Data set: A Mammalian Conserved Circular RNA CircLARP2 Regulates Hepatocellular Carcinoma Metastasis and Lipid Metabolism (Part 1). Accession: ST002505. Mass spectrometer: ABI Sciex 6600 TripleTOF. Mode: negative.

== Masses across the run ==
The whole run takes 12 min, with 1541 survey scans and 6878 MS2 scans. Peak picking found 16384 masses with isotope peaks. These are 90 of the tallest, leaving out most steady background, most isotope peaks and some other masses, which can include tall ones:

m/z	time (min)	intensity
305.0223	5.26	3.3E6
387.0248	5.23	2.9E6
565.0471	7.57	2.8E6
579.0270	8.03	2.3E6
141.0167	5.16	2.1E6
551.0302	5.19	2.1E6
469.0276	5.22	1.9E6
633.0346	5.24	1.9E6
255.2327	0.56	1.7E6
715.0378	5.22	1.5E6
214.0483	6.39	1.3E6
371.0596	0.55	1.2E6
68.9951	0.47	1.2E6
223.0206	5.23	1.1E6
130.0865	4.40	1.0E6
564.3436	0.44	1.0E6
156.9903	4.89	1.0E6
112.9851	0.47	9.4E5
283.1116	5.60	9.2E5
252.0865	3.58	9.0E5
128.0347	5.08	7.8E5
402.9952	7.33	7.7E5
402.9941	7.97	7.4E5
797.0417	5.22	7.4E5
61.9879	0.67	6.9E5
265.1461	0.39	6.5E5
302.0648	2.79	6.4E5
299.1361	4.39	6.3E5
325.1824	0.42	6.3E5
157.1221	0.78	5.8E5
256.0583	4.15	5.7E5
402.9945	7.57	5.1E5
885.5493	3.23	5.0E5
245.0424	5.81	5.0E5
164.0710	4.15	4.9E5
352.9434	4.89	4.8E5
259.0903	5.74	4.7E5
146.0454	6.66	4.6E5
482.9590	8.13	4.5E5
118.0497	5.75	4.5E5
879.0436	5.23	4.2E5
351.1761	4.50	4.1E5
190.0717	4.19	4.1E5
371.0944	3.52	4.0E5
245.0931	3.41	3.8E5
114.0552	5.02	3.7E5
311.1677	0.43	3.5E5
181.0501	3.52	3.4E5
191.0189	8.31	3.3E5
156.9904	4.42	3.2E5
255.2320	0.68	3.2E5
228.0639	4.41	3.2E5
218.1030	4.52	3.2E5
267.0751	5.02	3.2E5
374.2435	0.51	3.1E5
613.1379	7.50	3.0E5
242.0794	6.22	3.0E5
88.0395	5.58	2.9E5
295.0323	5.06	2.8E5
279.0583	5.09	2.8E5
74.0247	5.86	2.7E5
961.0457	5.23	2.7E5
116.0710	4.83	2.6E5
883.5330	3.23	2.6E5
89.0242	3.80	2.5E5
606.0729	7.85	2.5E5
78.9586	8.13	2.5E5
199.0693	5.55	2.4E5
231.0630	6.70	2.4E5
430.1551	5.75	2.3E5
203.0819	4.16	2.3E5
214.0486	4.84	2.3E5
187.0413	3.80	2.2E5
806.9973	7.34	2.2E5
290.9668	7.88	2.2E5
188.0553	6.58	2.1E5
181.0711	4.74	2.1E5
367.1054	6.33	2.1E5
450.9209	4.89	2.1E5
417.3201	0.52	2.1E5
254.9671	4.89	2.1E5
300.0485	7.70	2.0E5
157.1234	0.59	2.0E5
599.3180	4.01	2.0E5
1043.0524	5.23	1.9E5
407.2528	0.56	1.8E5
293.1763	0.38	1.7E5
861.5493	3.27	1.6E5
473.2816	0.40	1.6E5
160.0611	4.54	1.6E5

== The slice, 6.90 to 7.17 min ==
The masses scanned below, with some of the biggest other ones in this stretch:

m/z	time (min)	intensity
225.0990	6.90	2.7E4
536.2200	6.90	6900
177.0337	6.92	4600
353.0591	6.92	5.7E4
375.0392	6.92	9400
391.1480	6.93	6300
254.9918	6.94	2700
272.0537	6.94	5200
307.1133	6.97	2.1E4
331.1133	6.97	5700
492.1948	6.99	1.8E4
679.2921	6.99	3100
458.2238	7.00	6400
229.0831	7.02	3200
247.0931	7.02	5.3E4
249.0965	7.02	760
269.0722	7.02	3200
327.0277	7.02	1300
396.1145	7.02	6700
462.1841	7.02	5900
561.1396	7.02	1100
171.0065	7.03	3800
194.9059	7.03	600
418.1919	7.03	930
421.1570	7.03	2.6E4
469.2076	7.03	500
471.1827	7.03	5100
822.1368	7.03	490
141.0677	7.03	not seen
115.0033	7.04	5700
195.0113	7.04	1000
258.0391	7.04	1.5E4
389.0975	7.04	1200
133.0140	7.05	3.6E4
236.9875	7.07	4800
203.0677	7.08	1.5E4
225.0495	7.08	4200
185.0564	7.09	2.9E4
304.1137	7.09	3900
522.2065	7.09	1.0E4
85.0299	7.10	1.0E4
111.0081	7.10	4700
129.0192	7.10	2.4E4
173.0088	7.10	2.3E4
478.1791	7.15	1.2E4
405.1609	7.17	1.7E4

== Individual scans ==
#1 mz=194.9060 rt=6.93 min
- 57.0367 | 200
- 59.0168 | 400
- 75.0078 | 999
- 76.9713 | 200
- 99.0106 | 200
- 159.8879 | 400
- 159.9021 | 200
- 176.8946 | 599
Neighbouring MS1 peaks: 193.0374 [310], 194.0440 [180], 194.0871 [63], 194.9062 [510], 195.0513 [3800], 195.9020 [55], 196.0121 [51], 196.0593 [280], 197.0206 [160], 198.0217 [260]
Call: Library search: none. No confident formula. Precursor loses H2O to 176.8946. The spectrum may be mixed.

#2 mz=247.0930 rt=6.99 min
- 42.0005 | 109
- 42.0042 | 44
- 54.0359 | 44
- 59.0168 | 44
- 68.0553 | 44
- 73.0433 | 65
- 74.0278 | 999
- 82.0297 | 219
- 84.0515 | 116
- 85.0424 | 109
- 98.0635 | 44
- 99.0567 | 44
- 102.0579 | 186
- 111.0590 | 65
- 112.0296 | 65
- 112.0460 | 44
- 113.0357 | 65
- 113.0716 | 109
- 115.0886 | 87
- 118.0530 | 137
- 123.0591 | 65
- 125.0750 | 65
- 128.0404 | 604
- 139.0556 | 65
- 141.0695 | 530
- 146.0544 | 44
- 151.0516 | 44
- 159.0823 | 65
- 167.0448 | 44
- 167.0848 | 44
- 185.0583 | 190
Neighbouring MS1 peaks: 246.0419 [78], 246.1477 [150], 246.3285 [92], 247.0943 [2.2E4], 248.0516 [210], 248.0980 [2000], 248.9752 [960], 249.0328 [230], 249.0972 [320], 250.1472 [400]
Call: Composition C9H15N2O6-; not identified further. A better scan would help confirm this. Some main peaks are unassigned, so the spectrum may be mixed.

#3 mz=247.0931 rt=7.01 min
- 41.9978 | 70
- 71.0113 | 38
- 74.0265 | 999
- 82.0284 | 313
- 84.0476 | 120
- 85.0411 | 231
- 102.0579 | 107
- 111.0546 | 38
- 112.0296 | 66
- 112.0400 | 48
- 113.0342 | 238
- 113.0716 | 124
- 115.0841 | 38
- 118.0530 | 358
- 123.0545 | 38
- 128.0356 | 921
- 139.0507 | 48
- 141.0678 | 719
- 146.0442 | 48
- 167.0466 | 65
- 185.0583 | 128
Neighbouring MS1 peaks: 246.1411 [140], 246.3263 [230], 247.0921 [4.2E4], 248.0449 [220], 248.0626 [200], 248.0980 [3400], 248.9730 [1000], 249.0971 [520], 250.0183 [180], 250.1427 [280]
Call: Composition C9H15N2O6-; not identified further. Likely class: Carboxylic acids and derivatives.

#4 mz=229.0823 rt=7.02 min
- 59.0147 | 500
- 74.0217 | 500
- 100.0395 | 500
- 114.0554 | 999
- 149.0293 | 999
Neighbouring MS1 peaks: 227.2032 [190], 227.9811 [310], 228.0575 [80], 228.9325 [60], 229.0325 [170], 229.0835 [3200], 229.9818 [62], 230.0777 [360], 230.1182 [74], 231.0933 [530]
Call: [M-H]- of C9H14N2O5; a weak lead is H-Pro-Asp-OH, O=C(O)CC(NC(=O)C1CCCN1)C(=O)O or something close to it. A better scan would help confirm this.

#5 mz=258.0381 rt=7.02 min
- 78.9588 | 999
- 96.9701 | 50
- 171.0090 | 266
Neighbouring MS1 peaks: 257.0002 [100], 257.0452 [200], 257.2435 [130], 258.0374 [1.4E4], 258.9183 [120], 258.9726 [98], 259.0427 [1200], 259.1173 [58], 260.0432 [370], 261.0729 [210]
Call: Peaks explained: 96.9701 H2O4P-, 78.9588 O3P-. [M-H]- of C6H14NO8P; best candidate, uncertain: glycero-3-phosphoserine, NC(COP(=O)(O)OCC(O)CO)C(=O)O. Likely class: Glycerophospholipids.
Structure candidates for C6H14NO8P [M-H]-, most likely first: glycero-3-phosphoserine, NC(COP(=O)(O)OCC(O)CO)C(=O)O 64%; NC(COP(=O)(O)OC(CO)CO)C(=O)O 5%; something else 31%

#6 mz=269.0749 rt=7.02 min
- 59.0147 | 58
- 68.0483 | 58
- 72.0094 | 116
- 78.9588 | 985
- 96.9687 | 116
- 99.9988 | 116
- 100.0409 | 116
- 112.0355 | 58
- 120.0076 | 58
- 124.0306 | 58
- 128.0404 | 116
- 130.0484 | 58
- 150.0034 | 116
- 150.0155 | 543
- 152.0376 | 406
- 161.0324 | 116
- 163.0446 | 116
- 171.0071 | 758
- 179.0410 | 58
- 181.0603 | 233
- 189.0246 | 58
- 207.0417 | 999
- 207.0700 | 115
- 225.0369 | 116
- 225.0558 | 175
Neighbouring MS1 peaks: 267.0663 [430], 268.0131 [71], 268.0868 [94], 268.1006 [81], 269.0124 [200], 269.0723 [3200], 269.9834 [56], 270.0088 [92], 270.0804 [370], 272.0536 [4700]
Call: Composition C9H14N2NaO6-; not identified further. Another ion of the same compound would help confirm this.

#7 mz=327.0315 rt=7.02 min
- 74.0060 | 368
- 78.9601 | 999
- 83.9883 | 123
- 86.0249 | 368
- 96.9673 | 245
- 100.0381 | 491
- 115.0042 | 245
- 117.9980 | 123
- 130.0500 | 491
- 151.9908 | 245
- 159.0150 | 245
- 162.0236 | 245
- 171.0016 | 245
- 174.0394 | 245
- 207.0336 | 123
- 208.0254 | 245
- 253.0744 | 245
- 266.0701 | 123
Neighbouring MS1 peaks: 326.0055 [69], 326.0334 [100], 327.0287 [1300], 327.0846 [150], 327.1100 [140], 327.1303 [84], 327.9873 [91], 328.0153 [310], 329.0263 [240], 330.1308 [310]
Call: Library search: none. No confident formula. Small ions: 115.0042 C4H3O4-, 86.0249 C3H4NO2-.

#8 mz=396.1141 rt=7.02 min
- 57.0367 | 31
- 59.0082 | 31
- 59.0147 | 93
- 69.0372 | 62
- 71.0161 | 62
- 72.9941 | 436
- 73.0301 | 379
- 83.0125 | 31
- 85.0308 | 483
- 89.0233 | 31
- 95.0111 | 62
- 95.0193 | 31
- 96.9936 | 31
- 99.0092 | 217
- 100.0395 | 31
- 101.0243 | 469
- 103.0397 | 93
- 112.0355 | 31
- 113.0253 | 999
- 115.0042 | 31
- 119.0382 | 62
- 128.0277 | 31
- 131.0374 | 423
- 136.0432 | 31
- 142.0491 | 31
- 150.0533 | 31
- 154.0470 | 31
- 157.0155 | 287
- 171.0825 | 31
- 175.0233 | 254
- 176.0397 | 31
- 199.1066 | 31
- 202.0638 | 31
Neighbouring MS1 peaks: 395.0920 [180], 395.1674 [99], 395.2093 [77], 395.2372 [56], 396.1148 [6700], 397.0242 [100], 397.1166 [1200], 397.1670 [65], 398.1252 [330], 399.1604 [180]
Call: Assigned product ions: 113.0253 C5H5O3-, 85.0308 C4H5O2-. C14H22NO12-; most likely C14H23NO12 as [M-H]-. No structure assigned.
Structure candidates for C14H23NO12 [M-H]-, most likely first: beta-GlcpA-(1->3)-GalpNAc, CC(=O)NC1C(O)OC(CO)C(O)C1OC1OC(C(=O)O)C(O)C(O)C1O 10%; alpha-GlcNAc-(1->4)-GlcA, CC(=O)NC1C(OC2C(C(=O)O)OC(O)C(O)C2O)OC(CO)C(O)C1O 8%; something else 82%

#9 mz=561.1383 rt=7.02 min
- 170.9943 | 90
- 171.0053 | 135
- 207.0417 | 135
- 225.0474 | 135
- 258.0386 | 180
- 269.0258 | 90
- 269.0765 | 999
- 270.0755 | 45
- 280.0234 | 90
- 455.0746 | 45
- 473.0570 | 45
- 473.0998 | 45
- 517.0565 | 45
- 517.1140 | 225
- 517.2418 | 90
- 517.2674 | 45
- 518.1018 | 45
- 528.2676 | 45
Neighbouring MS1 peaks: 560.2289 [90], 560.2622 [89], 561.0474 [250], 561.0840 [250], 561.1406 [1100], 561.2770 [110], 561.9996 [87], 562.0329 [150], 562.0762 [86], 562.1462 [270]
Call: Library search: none. Ranked ion formulas (unconfirmed): C25H25N2O13-, score 0.11.

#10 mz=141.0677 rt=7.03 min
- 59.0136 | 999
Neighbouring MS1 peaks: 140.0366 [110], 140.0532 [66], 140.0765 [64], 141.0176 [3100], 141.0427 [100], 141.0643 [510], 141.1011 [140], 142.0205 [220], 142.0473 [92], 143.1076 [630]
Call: Ion formula probably C6H9N2O2-. Possibly formed in the source.

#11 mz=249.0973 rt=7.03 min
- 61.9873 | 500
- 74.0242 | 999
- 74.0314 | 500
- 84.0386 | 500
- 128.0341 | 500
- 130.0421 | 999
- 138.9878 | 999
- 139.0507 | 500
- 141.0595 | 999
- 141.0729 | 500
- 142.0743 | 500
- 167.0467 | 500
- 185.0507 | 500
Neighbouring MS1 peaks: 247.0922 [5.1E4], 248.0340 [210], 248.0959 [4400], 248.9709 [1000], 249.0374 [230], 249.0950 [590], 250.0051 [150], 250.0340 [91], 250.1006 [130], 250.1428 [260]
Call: Ion formula probably C9H14N4NaO3-. Another ion of the same compound would help confirm this. The spectrum may be mixed.

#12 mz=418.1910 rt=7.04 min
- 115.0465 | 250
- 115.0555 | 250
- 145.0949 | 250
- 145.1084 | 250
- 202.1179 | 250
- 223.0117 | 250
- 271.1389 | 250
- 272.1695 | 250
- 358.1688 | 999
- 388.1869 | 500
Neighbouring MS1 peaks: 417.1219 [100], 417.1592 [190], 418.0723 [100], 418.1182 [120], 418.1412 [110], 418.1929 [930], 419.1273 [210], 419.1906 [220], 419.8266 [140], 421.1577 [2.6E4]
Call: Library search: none. No confident formula. Precursor loses C2H4O2 to 358.1688. Small ions: 115.0555 C9H7-.

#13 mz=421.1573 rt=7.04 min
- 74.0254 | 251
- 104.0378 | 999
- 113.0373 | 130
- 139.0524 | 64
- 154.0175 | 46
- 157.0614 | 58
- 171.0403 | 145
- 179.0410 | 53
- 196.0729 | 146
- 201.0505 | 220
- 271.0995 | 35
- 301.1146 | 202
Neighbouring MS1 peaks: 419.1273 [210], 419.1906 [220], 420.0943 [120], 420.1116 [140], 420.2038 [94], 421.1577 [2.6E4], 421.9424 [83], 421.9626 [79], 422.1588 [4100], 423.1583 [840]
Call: Assigned product ions: 201.0505 C7H9N2O5-, 196.0729 C8H10N3O3-, 171.0403 C6H7N2O4-, 74.0254 C2H4NO2-. C15H25N4O10-; most likely C15H26N4O10 as [M-H]-. No structure assigned.

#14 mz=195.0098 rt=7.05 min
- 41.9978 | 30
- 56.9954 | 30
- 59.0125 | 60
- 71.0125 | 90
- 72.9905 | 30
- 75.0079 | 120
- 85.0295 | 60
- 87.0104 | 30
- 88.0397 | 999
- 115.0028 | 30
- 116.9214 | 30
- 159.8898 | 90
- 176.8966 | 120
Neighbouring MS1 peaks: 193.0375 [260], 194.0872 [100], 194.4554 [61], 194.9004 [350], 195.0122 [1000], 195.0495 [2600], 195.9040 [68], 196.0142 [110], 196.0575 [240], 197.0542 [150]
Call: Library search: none. No confident formula. Small ions: 71.0125 C3H3O2-. The spectrum may be mixed.

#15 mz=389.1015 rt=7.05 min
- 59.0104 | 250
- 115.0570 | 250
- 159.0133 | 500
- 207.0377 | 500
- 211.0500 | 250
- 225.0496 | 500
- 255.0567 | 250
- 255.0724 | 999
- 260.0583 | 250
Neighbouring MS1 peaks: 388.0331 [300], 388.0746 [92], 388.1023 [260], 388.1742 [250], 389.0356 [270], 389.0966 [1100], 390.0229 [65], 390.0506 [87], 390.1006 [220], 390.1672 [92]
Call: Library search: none. Ranked ion formulas (unconfirmed): C15H21N2O8S-, score 0.20. Precursor loses C5H7NO3 to 260.0583.

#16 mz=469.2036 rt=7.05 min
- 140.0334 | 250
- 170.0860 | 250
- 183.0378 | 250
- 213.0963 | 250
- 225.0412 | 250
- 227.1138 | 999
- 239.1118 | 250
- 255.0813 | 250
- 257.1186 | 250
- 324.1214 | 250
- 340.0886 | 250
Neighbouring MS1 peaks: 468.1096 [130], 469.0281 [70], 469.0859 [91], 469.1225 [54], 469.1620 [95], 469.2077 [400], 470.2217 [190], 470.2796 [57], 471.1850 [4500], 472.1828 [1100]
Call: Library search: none. Ranked ion formulas (unconfirmed): C18H33N2O12-, score 0.23. The spectrum may be mixed.

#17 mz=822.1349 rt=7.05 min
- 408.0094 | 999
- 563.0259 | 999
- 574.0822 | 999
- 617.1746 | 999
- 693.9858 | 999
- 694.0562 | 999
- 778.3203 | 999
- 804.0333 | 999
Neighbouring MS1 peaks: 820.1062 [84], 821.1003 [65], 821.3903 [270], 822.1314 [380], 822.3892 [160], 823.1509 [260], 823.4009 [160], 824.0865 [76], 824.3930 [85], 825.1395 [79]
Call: Ion formula probably C24H39N7O17P3S-.

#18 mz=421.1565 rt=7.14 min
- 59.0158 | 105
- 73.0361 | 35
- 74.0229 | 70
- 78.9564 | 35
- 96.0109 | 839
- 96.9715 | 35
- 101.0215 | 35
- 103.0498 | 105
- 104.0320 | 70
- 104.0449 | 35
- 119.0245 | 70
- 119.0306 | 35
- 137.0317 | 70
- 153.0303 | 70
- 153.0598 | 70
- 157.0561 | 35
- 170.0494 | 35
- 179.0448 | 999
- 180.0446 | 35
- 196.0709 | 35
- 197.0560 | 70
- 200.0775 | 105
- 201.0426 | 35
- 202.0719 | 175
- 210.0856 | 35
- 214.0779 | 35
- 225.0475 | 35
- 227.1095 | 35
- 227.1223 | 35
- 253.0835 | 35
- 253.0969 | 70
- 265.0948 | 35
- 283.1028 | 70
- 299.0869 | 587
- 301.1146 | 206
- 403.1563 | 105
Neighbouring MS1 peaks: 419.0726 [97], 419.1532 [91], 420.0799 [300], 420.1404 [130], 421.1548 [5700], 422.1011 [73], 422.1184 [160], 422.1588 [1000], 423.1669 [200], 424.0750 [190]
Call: Fragments: 202.0719 C8H12NO5-, 200.0775 C5H14NO7-, 197.0560 C8H9N2O4-, 179.0448 C8H7N2O3-, 153.0303 C6H5N2O3-, 103.0498 C3H7N2O2-. Ion formula probably C15H25N4O10-.

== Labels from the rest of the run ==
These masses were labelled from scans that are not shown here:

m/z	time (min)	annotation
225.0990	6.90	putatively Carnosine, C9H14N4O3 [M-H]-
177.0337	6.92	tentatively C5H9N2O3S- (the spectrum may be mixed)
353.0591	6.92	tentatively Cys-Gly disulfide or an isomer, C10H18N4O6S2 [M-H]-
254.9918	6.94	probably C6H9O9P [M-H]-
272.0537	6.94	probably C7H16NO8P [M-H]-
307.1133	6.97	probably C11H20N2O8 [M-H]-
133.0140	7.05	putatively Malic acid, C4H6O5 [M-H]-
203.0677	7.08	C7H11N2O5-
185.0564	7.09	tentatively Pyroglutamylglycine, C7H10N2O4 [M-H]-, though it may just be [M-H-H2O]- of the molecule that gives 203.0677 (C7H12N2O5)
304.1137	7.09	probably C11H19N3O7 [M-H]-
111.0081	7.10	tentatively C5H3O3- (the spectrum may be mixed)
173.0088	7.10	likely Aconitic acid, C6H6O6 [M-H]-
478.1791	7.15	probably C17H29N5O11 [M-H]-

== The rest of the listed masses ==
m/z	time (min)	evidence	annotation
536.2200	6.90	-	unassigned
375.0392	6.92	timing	probably [M+Na-2H]- of the molecule that gives 353.0591 (tentatively Cys-Gly disulfide or an isomer)
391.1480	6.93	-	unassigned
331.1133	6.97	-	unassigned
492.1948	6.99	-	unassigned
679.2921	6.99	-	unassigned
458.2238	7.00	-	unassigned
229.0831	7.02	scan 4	tentatively H-Pro-Asp-OH or an isomer, C9H14N2O5 [M-H]-
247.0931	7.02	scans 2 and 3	probably C9H15N2O6- (the spectrum may be mixed)
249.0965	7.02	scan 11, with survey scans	probably an isotope peak of 247.0931, and not the ion that its scan alone suggests
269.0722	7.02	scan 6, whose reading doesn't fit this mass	unassigned
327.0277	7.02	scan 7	unassigned
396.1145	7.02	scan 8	probably C14H23NO12 [M-H]-
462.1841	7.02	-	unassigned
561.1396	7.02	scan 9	unassigned
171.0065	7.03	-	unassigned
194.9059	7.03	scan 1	unassigned
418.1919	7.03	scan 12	unassigned
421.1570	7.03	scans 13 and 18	probably C15H26N4O10 [M-H]-
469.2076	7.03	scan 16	unassigned
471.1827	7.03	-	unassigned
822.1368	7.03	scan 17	tentatively C24H39N7O17P3S-
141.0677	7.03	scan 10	tentatively C6H9N2O2- (not in the survey scan, so doubtful)
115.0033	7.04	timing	probably [M-H-H2O]- of the molecule that gives 133.0140 (putatively Malic acid)
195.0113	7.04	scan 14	unassigned
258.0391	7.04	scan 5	tentatively glycero-3-phosphoserine, C6H14NO8P [M-H]-
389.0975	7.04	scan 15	unassigned
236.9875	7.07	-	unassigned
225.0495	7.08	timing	probably [M+Na-2H]- of the molecule that gives 203.0677 (C7H12N2O5)
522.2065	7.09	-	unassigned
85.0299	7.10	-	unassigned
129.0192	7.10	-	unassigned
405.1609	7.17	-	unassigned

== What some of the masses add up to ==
- At 6.92 min, 2 masses probably come from one molecule, tentatively Cys-Gly disulfide or an isomer (C10H18N4O6S2): 353.0591 [M-H]- and 375.0392 [M+Na-2H]-.
- At 7.05 min, 2 masses probably come from one molecule, putatively Malic acid (C4H6O5): 133.0140 [M-H]- and 115.0033 [M-H-H2O]-.
- At 7.08 min, 2 masses probably come from one molecule, C7H12N2O5: 203.0677 [M-H]- and 225.0495 [M+Na-2H]-.